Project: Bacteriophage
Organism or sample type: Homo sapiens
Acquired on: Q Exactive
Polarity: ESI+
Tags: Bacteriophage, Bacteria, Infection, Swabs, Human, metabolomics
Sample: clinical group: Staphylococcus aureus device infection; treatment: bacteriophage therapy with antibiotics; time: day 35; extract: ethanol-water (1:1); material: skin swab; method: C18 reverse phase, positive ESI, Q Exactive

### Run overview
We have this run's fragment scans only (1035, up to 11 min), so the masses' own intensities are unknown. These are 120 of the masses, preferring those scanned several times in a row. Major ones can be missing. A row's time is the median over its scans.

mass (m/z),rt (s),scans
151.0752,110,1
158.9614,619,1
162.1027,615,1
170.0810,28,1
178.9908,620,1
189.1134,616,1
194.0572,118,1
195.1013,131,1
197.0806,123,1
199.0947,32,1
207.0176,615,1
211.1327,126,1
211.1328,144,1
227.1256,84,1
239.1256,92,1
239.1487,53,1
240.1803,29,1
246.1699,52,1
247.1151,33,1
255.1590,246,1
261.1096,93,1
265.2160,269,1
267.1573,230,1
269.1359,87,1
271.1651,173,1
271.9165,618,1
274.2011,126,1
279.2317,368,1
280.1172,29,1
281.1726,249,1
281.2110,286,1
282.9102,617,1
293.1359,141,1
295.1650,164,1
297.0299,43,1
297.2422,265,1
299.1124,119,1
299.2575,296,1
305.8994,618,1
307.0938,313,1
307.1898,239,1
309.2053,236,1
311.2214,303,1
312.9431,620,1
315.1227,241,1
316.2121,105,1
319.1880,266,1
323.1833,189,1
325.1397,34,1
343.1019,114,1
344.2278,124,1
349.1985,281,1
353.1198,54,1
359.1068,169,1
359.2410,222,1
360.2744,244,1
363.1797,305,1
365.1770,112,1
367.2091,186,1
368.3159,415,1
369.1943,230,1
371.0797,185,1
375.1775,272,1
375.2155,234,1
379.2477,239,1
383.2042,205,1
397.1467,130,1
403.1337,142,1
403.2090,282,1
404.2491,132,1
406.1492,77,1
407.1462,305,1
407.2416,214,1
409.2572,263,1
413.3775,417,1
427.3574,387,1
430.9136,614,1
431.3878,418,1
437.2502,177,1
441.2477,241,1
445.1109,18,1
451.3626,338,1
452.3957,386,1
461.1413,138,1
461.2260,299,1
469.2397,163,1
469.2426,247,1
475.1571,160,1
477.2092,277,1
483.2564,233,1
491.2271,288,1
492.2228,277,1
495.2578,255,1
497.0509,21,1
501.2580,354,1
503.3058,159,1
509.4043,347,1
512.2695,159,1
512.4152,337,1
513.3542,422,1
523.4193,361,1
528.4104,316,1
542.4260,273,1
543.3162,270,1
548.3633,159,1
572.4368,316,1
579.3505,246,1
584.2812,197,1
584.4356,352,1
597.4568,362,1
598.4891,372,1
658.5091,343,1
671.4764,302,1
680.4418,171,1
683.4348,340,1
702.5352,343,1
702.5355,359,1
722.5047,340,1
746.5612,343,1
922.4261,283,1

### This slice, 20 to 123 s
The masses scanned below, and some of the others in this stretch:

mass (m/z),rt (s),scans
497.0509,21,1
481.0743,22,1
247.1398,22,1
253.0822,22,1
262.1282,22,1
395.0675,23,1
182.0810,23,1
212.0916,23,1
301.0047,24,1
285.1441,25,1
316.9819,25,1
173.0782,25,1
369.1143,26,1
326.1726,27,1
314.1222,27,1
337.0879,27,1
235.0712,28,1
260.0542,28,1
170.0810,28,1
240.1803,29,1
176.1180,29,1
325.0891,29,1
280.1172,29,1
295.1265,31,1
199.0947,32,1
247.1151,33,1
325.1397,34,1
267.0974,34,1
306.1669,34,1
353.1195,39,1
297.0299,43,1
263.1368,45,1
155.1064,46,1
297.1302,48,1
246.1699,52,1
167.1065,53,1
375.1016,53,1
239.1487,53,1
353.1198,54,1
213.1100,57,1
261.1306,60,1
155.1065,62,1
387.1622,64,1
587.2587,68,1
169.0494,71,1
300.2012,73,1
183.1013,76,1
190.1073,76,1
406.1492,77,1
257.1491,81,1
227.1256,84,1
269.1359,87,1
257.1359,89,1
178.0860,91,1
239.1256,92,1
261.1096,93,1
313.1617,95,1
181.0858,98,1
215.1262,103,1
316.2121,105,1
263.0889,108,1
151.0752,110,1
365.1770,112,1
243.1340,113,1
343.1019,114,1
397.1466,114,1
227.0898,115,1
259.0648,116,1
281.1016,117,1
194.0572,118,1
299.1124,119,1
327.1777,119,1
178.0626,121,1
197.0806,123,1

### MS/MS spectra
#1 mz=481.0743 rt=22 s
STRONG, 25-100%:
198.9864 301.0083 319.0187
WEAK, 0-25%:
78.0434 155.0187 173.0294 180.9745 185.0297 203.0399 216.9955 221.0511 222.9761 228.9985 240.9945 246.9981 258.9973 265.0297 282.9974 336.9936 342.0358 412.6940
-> Ranked ion formulas (unconfirmed): C14H24N2NaO11P2+, score 0.19.

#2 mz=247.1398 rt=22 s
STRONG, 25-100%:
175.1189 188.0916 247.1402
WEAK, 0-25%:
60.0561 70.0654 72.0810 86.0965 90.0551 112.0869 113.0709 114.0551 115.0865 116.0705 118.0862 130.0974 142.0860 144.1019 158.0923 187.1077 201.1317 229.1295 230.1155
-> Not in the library, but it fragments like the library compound (CCC(=O)NC(CCCN=C(N)N)C(=O)O) offset by +15.9949 = +O. (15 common, 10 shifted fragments) That gives C9H18N4O4 ([M+H]+). The link is tentative.
Annotated peaks:
  70.0654: C4H8N+
  72.0810: C4H10N+
  90.0551: C3H8NO2+
  112.0869: C5H10N3+
  113.0709: C5H9N2O+
  115.0865: C5H11N2O+
  116.0705: C5H10NO2+
  130.0974: C5H12N3O+
  142.0860: C7H12NO2+
  144.1019: C7H14NO2+
  158.0923: C6H12N3O2+ (C3H7NO2 lost)
  175.1189: C6H15N4O2+ (C3H4O2 lost)
  187.1077: C8H15N2O3+ (CH4N2O lost)
  188.0916: C8H14NO4+ (CH5N3 lost)
  229.1295: C9H17N4O3+ (H2O lost)
  247.1402: precursor

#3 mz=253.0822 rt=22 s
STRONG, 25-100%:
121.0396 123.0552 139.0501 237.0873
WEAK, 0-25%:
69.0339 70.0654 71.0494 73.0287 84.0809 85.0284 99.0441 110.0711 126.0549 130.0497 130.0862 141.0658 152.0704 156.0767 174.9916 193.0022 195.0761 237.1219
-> Likely formula C11H12N2O5 ([M+H]+, ion C11H13N2O5+). A better scan would help confirm this.
Structure candidates for C11H12N2O5 [M+H]+, most likely first:
  12% O=C(O)CCCC(=O)Nc1ncccc1C(=O)O (in silico)
  88% none of these
Annotated peaks:
  69.0339: C4H5O+
  70.0654: C4H8N+
  71.0494: C4H7O+
  73.0287: C3H5O2+
  84.0809: C5H10N+
  85.0284: C4H5O2+
  99.0441: C5H7O2+
  121.0396: C6H5N2O+
  123.0552: C6H7N2O+
  126.0549: C6H8NO2+
  130.0497: C5H8NO3+
  139.0501: C6H7N2O2+
  141.0658: C6H9N2O2+
  152.0704: C8H10NO2+
  195.0761: C9H11N2O3+ (C2H2O2 lost)

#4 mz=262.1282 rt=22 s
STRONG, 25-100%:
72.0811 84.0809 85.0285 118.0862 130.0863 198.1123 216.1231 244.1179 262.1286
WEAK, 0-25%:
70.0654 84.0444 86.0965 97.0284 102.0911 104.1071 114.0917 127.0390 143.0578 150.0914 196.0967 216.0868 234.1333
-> Ion formula C11H20NO6+; adduct and structure open. Likely class: Carboxylic acids and derivatives.
Structure candidates for C11H21NO7 [M+H-H2O]+, most likely first:
  15% N-(1-Deoxy-1-fructosyl)valine, CC(C)C(NCC1(O)OC(CO)C(O)C1O)C(=O)O
  10% CC(C)C(NCC(=O)C(O)C(O)C(O)CO)C(=O)O
  4% N-(1-deoxy-fructopyranos-1-yl)-valine betaine, CC(C)C(NCC1(O)OCC(O)C(O)C1O)C(=O)O
  71% none of these
Annotated peaks:
  70.0654: C4H8N+
  72.0811: C4H10N+
  84.0444: C4H6NO+
  84.0809: C5H10N+
  85.0285: C4H5O2+
  86.0965: C5H12N+
  97.0284: C5H5O2+
  102.0911: C5H12NO+
  104.1071: C5H14NO+
  114.0917: C6H12NO+
  118.0862: C5H12NO2+
  127.0390: C6H7O3+
  130.0863: C6H12NO2+
  150.0914: C9H12NO+
  196.0967: C10H14NO3+
  198.1123: C10H16NO3+ (CH2O2 + H2O lost)
  216.0868: C9H14NO5+ (C2H6O lost)
  216.1231: C10H18NO4+ (CH2O2 lost)
  234.1333: C10H20NO5+ (CO lost)
  244.1179: C11H18NO5+ (H2O lost)
  262.1286: precursor

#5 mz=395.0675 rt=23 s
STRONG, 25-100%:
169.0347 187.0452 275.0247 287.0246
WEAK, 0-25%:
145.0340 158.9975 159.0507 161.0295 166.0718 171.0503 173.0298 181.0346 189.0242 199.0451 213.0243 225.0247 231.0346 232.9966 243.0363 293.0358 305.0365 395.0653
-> Fragments with one fitting formula: 166.0718 C6H8N5O+.

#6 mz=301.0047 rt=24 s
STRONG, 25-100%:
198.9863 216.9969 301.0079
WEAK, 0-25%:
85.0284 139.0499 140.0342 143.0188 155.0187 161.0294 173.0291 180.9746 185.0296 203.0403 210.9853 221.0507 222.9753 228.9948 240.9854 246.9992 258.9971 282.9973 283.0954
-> Fragments with one fitting formula: 85.0284 C4H5O2+.

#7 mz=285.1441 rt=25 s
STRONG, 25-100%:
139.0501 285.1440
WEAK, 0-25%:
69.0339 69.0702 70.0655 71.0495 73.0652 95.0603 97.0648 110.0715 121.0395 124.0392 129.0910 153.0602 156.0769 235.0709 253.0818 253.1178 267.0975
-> Likely Palythene, CC=CNC1=C(OC)C(=NCC(=O)O)CC(O)(CO)C1 (C13H20N2O5, [M+H]+). Likely class: Carboxylic acids and derivatives. A better scan would help confirm this.
Structure candidates for C13H20N2O5 [M+H]+, most likely first:
  89% Palythene, CC=CNC1=C(OC)C(=NCC(=O)O)CC(O)(CO)C1
  11% none of these
Annotated peaks:
  69.0702: C5H9+
  71.0495: C4H7O+
  97.0648: C6H9O+
  121.0395: C6H5N2O+
  139.0501: C6H7N2O2+
  253.1178: C12H17N2O4+ (CH4O lost)
  285.1440: precursor

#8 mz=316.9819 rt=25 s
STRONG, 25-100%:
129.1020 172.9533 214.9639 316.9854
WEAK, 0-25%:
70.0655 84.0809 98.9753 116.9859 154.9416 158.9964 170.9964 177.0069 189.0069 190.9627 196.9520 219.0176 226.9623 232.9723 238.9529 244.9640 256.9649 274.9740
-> Reads as inorganic or metal-containing ion.

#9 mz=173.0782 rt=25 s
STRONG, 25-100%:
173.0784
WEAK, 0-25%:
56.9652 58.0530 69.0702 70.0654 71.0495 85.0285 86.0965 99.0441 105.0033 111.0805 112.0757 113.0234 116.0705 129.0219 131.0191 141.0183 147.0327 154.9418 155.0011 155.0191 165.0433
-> Fragments with one fitting formula: 116.0705 C5H10NO2+, 113.0234 C5H5O3+, 99.0441 C5H7O2+, 70.0654 C4H8N+.

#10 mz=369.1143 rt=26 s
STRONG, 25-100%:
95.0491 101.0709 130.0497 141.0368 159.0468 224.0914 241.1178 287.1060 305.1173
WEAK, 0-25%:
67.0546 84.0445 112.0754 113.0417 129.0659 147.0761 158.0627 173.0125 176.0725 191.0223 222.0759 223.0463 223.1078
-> Best ion formula, uncertain: C13H25N2O6S2+.
Annotated peaks:
  67.0546: C5H7+
  84.0445: C4H6NO+
  95.0491: C6H7O+
  101.0709: C4H9N2O+
  112.0754: C6H10NO+
  113.0417: C6H9S+
  129.0659: C5H9N2O2+
  130.0497: C5H8NO3+
  141.0368: C7H9OS+
  147.0761: C5H11N2O3+
  158.0627: C7H12NOS+
  159.0468: C7H11O2S+
  191.0223: C9H5NO4+•
  222.0759: C11H12NO4+
  223.0463: C8H15O3S2+
  223.1078: C11H15N2O3+
  224.0914: C11H14NO4+
  241.1178: C11H17N2O4+
  287.1060: C12H19N2O4S+
  305.1173: C12H21N2O5S+ (CH4OS lost)

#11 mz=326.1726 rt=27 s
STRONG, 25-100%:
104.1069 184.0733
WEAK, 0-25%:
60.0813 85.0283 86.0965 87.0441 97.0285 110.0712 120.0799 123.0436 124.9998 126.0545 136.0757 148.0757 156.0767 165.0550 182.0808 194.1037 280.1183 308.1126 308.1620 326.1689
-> Likely formula C13H28NO6P ([M+H]+, ion C13H29NO6P+).
Annotated peaks:
  86.0965: C5H12N+
  104.1069: C5H14NO+
  124.9998: C2H6O4P+
  184.0733: C5H15NO4P+
  308.1620: C13H27NO5P+ (H2O lost)
  326.1689: precursor

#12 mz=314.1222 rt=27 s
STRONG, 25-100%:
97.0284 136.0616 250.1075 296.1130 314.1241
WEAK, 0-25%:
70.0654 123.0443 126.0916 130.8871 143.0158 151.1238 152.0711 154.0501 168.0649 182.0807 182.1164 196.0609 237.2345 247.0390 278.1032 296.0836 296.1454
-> Best ion formula, uncertain: C14H20NO7+. The call may need more than this one scan.
Annotated peaks:
  70.0654: C4H8N+
  97.0284: C5H5O2+
  123.0443: C7H7O2+
  126.0916: C7H12NO+
  152.0711: C8H10NO2+
  154.0501: C7H8NO3+
  168.0649: C8H10NO3+
  182.0807: C9H12NO3+
  196.0609: C9H10NO4+
  250.1075: C13H16NO4+ (CH2O2 + H2O lost)
  278.1032: C14H16NO5+ (2 H2O lost)
  296.1130: C14H18NO6+ (H2O lost)
  314.1241: precursor

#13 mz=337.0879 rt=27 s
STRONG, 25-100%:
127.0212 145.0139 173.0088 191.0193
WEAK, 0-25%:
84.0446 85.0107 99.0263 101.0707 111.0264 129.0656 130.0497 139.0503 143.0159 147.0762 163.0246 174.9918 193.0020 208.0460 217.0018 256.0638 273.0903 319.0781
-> Likely formula C12H20N2O5S2 ([M+H]+, ion C12H21N2O5S2+). Likely class: Carboxylic acids and derivatives.
Annotated peaks:
  84.0446: C4H6NO+
  85.0107: C4H5S+
  101.0707: C4H9N2O+
  127.0212: C6H7OS+
  129.0656: C5H9N2O2+
  130.0497: C5H8NO3+
  143.0159: C6H7O2S+
  163.0246: C6H11OS2+
  173.0088: C7H9OS2+
  191.0193: C7H11O2S2+
  208.0460: C7H14NO2S2+
  256.0638: C11H14NO4S+
  273.0903: C11H17N2O4S+ (CH4OS lost)
  319.0781: C12H19N2O4S2+ (H2O lost)

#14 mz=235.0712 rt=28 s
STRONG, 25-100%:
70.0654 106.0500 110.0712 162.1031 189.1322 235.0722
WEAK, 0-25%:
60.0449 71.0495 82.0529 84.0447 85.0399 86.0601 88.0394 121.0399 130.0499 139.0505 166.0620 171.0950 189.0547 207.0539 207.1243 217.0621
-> Best ion formula, uncertain: C11H11N2O4+. This ion alone may not settle the call.

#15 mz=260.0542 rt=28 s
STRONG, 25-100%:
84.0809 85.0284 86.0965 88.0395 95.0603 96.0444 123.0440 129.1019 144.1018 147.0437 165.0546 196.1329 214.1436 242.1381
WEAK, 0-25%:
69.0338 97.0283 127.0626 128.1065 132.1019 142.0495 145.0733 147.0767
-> Fragments with one fitting formula: 142.0495 C6H8NO3+, 123.0440 C7H7O2+, 97.0283 C5H5O2+, 96.0444 C5H6NO+, 95.0603 C5H7N2+, 88.0395 C3H6NO2+, 85.0284 C4H5O2+, 69.0338 C4H5O+.

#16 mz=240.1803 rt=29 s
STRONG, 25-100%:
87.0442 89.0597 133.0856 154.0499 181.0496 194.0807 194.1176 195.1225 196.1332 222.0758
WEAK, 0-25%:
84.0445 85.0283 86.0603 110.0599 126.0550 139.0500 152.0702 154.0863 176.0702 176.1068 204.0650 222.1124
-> Best ion formula, uncertain: C10H26NO5+.

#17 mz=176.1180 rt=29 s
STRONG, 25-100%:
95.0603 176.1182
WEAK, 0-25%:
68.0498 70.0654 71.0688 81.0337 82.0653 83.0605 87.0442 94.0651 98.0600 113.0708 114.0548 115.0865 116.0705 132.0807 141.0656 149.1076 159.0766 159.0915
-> Likely formula C10H13N3 ([M+H]+, ion C10H14N3+).
Annotated peaks:
  70.0654: C4H8N+
  82.0653: C5H8N+ (C5H6N2 lost)
  83.0605: C4H7N2+ (C6H7N lost)
  94.0651: C6H8N+ (C4H6N2 lost)
  95.0603: C5H7N2+ (C5H7N lost)
  132.0807: C9H10N+ (CH4N2 lost)
  159.0915: C10H11N2+ (NH3 lost)
  176.1182: precursor

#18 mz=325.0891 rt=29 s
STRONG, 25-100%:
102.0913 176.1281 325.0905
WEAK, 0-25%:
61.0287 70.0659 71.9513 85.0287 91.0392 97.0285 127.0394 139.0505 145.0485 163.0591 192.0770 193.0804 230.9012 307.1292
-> Fragments with one fitting formula: 139.0505 C6H7N2O2+, 127.0394 C6H7O3+, 102.0913 C5H12NO+, 97.0285 C5H5O2+, 91.0392 C3H7O3+, 85.0287 C4H5O2+, 61.0287 C2H5O2+.

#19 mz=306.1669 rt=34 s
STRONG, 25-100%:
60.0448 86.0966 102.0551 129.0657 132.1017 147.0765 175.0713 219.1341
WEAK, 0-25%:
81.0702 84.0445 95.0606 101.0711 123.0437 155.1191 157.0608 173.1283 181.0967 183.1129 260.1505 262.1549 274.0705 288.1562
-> Likely formula C12H23N3O6 ([M+H]+, ion C12H24N3O6+). Likely class: Polypeptides.
Structure candidates for C12H23N3O6 [M+H]+, most likely first:
  49% Ser-Ser-Leu, CC(C)CC(NC(=O)C(CO)NC(=O)C(N)CO)C(=O)O
  10% Ser-Ser-Ile, CCC(C)C(NC(=O)C(CO)NC(=O)C(N)CO)C(=O)O
  41% none of these
Annotated peaks:
  60.0448: C2H6NO+
  81.0702: C6H9+
  84.0445: C4H6NO+
  86.0966: C5H12N+
  95.0606: C5H7N2+
  101.0711: C4H9N2O+
  102.0551: C4H8NO2+
  123.0437: C7H7O2+
  129.0657: C5H9N2O2+
  132.1017: C6H14NO2+
  147.0765: C5H11N2O3+
  157.0608: C6H9N2O3+
  173.1283: C8H17N2O2+
  175.0713: C6H11N2O4+
  181.0967: C9H13N2O2+
  183.1129: C9H15N2O2+
  219.1341: C9H19N2O4+ (C3H5NO2 lost)
  288.1562: C12H22N3O5+ (H2O lost)

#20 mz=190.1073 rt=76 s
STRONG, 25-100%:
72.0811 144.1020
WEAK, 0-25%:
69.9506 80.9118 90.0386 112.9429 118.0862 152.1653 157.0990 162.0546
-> Ion formula C8H16NO4+; adduct and structure open. Likely class: Carboxylic acids and derivatives.
Annotated peaks:
  72.0811: C4H10N+
  118.0862: C5H12NO2+ (C3H4O2 lost)
  144.1020: C7H14NO2+ (CH2O2 lost)

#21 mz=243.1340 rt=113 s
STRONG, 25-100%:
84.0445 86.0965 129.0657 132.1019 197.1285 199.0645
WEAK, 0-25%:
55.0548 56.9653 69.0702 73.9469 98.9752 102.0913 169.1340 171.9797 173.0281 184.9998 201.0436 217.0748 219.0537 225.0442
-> Likely formula C11H18N2O4 ([M+H]+, ion C11H19N2O4+). Likely class: Carboxylic acids and derivatives.
Structure candidates for C11H18N2O4 [M+H]+, most likely first:
  4% 3-(5-butan-2-yl-3,6-dioxopiperazin-2-yl)propanoic acid, CCC(C)C1NC(=O)C(CCC(=O)O)NC1=O
  4% PyroglutamylIsoleucine, CCC(C)C(NC(=O)C1CCC(=O)N1)C(=O)O
  4% Pyroglutamylleucine, CC(C)CC(NC(=O)C1CCC(=O)N1)C(=O)O
  88% none of these
Annotated peaks:
  55.0548: C4H7+
  69.0702: C5H9+
  84.0445: C4H6NO+
  86.0965: C5H12N+
  102.0913: C5H12NO+
  129.0657: C5H9N2O2+
  132.1019: C6H14NO2+
  169.1340: C9H17N2O+ (C2H2O3 lost)
  197.1285: C10H17N2O2+ (CH2O2 lost)

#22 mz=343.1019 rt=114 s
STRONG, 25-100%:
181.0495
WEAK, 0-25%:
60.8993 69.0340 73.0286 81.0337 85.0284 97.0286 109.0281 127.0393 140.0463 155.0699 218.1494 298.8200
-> Tentatively COc1cc(C(=O)OCC2OC(O)C(O)C(O)C2O)cc(OC)c1O or a related isomer (C15H20O10, [M+H-H2O]+). Likely class: Tannins.
Annotated peaks:
  81.0337: C5H5O+
  85.0284: C4H5O2+
  97.0286: C5H5O2+
  127.0393: C6H7O3+
  155.0699: C8H11O3+
  181.0495: C9H9O4+

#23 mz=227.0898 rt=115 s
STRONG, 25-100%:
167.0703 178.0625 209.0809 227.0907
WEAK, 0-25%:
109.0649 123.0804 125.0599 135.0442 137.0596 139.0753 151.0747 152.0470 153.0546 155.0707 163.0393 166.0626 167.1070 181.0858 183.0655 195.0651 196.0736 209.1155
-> Fragments with one fitting formula: 167.0703 C9H11O3+, 139.0753 C8H11O2+, 109.0649 C7H9O+.

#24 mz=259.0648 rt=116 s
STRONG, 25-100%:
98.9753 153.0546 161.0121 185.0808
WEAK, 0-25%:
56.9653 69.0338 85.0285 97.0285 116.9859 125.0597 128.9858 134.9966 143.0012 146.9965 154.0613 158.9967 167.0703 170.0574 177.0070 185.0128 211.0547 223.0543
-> Fragments with one fitting formula: 167.0703 C9H11O3+, 153.0546 C8H9O3+, 125.0597 C7H9O2+, 97.0285 C5H5O2+, 85.0285 C4H5O2+, 69.0338 C4H5O+.

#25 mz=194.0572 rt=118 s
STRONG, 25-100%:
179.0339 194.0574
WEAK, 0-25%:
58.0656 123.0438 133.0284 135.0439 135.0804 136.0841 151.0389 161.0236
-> Probably not a sample metabolite as such: calcium adduct ion, CaC4H14N2O4+.

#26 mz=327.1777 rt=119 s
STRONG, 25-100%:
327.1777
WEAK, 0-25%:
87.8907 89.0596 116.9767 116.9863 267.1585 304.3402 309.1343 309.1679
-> Best ion formula, uncertain: C15H28NaO6+.
Annotated peaks:
  89.0596: C4H9O2+
  267.1585: C15H23O4+
  309.1679: C15H26NaO5+ (H2O lost)
  327.1777: precursor

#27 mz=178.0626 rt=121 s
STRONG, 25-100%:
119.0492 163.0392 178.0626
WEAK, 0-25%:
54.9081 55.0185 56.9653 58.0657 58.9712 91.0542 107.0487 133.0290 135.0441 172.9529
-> Probably not a sample metabolite as such: calcium adduct ion, CaC4H14N2O3+.

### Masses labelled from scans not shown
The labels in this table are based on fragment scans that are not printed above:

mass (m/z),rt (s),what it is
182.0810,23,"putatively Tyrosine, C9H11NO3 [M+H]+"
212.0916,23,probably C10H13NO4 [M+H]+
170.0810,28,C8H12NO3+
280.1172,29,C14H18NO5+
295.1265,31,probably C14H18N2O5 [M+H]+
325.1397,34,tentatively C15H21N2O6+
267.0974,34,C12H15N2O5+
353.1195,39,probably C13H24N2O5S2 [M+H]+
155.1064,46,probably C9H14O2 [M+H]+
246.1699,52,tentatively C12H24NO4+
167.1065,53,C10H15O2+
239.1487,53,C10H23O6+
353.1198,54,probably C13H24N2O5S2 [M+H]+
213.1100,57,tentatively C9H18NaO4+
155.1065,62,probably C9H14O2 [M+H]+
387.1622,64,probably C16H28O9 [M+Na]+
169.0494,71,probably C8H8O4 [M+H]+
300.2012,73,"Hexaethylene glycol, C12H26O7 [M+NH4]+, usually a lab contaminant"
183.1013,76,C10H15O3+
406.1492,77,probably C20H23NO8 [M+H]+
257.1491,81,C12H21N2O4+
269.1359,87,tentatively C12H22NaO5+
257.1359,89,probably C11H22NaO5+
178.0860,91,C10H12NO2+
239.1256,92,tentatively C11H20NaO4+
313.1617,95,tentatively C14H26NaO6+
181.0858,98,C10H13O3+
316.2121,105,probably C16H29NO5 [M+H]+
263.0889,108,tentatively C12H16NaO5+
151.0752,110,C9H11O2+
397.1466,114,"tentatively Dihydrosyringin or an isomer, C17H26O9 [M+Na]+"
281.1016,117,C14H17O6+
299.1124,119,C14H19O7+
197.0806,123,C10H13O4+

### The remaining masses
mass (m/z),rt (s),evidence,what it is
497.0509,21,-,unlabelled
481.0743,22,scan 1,unlabelled
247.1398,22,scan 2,probably C9H18N4O4 [M+H]+
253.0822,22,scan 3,probably C11H12N2O5 [M+H]+
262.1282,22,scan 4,C11H20NO6+
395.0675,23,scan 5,unlabelled
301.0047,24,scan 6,unlabelled
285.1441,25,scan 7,"likely Palythene, C13H20N2O5 [M+H]+"
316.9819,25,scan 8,probably an inorganic or metal-containing ion
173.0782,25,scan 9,unlabelled
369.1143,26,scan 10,tentatively C13H25N2O6S2+
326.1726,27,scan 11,probably C13H28NO6P [M+H]+
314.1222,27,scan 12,tentatively C14H20NO7+
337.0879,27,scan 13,probably C12H20N2O5S2 [M+H]+
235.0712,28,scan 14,tentatively C11H11N2O4+
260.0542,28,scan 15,unlabelled
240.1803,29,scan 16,tentatively C10H26NO5+
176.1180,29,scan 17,probably C10H13N3 [M+H]+
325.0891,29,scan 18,unlabelled
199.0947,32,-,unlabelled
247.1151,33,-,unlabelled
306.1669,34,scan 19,probably C12H23N3O6 [M+H]+
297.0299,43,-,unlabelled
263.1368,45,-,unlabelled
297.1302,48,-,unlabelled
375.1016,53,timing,probably [M+Na]+ of the molecule that gives 353.1198 (C13H24N2O5S2)
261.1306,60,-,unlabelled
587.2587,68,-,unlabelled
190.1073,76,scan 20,C8H16NO4+
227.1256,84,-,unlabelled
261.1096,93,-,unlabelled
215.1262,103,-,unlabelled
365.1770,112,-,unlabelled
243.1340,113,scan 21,probably C11H18N2O4 [M+H]+
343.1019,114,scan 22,"tentatively COc1cc(C(=O)OCC2OC(O)C(O)C(O)C2O)cc(OC)c1O or an isomer, C15H20O10 [M+H-H2O]+"
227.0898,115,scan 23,unlabelled
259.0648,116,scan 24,unlabelled
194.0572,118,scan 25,probably a calcium adduct ion
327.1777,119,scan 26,tentatively C15H28NaO6+
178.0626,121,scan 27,probably a calcium adduct ion

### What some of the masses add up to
- At 54 s, 2 masses probably come from one molecule, C13H24N2O5S2: 353.1198 [M+H]+ and 375.1016 [M+Na]+.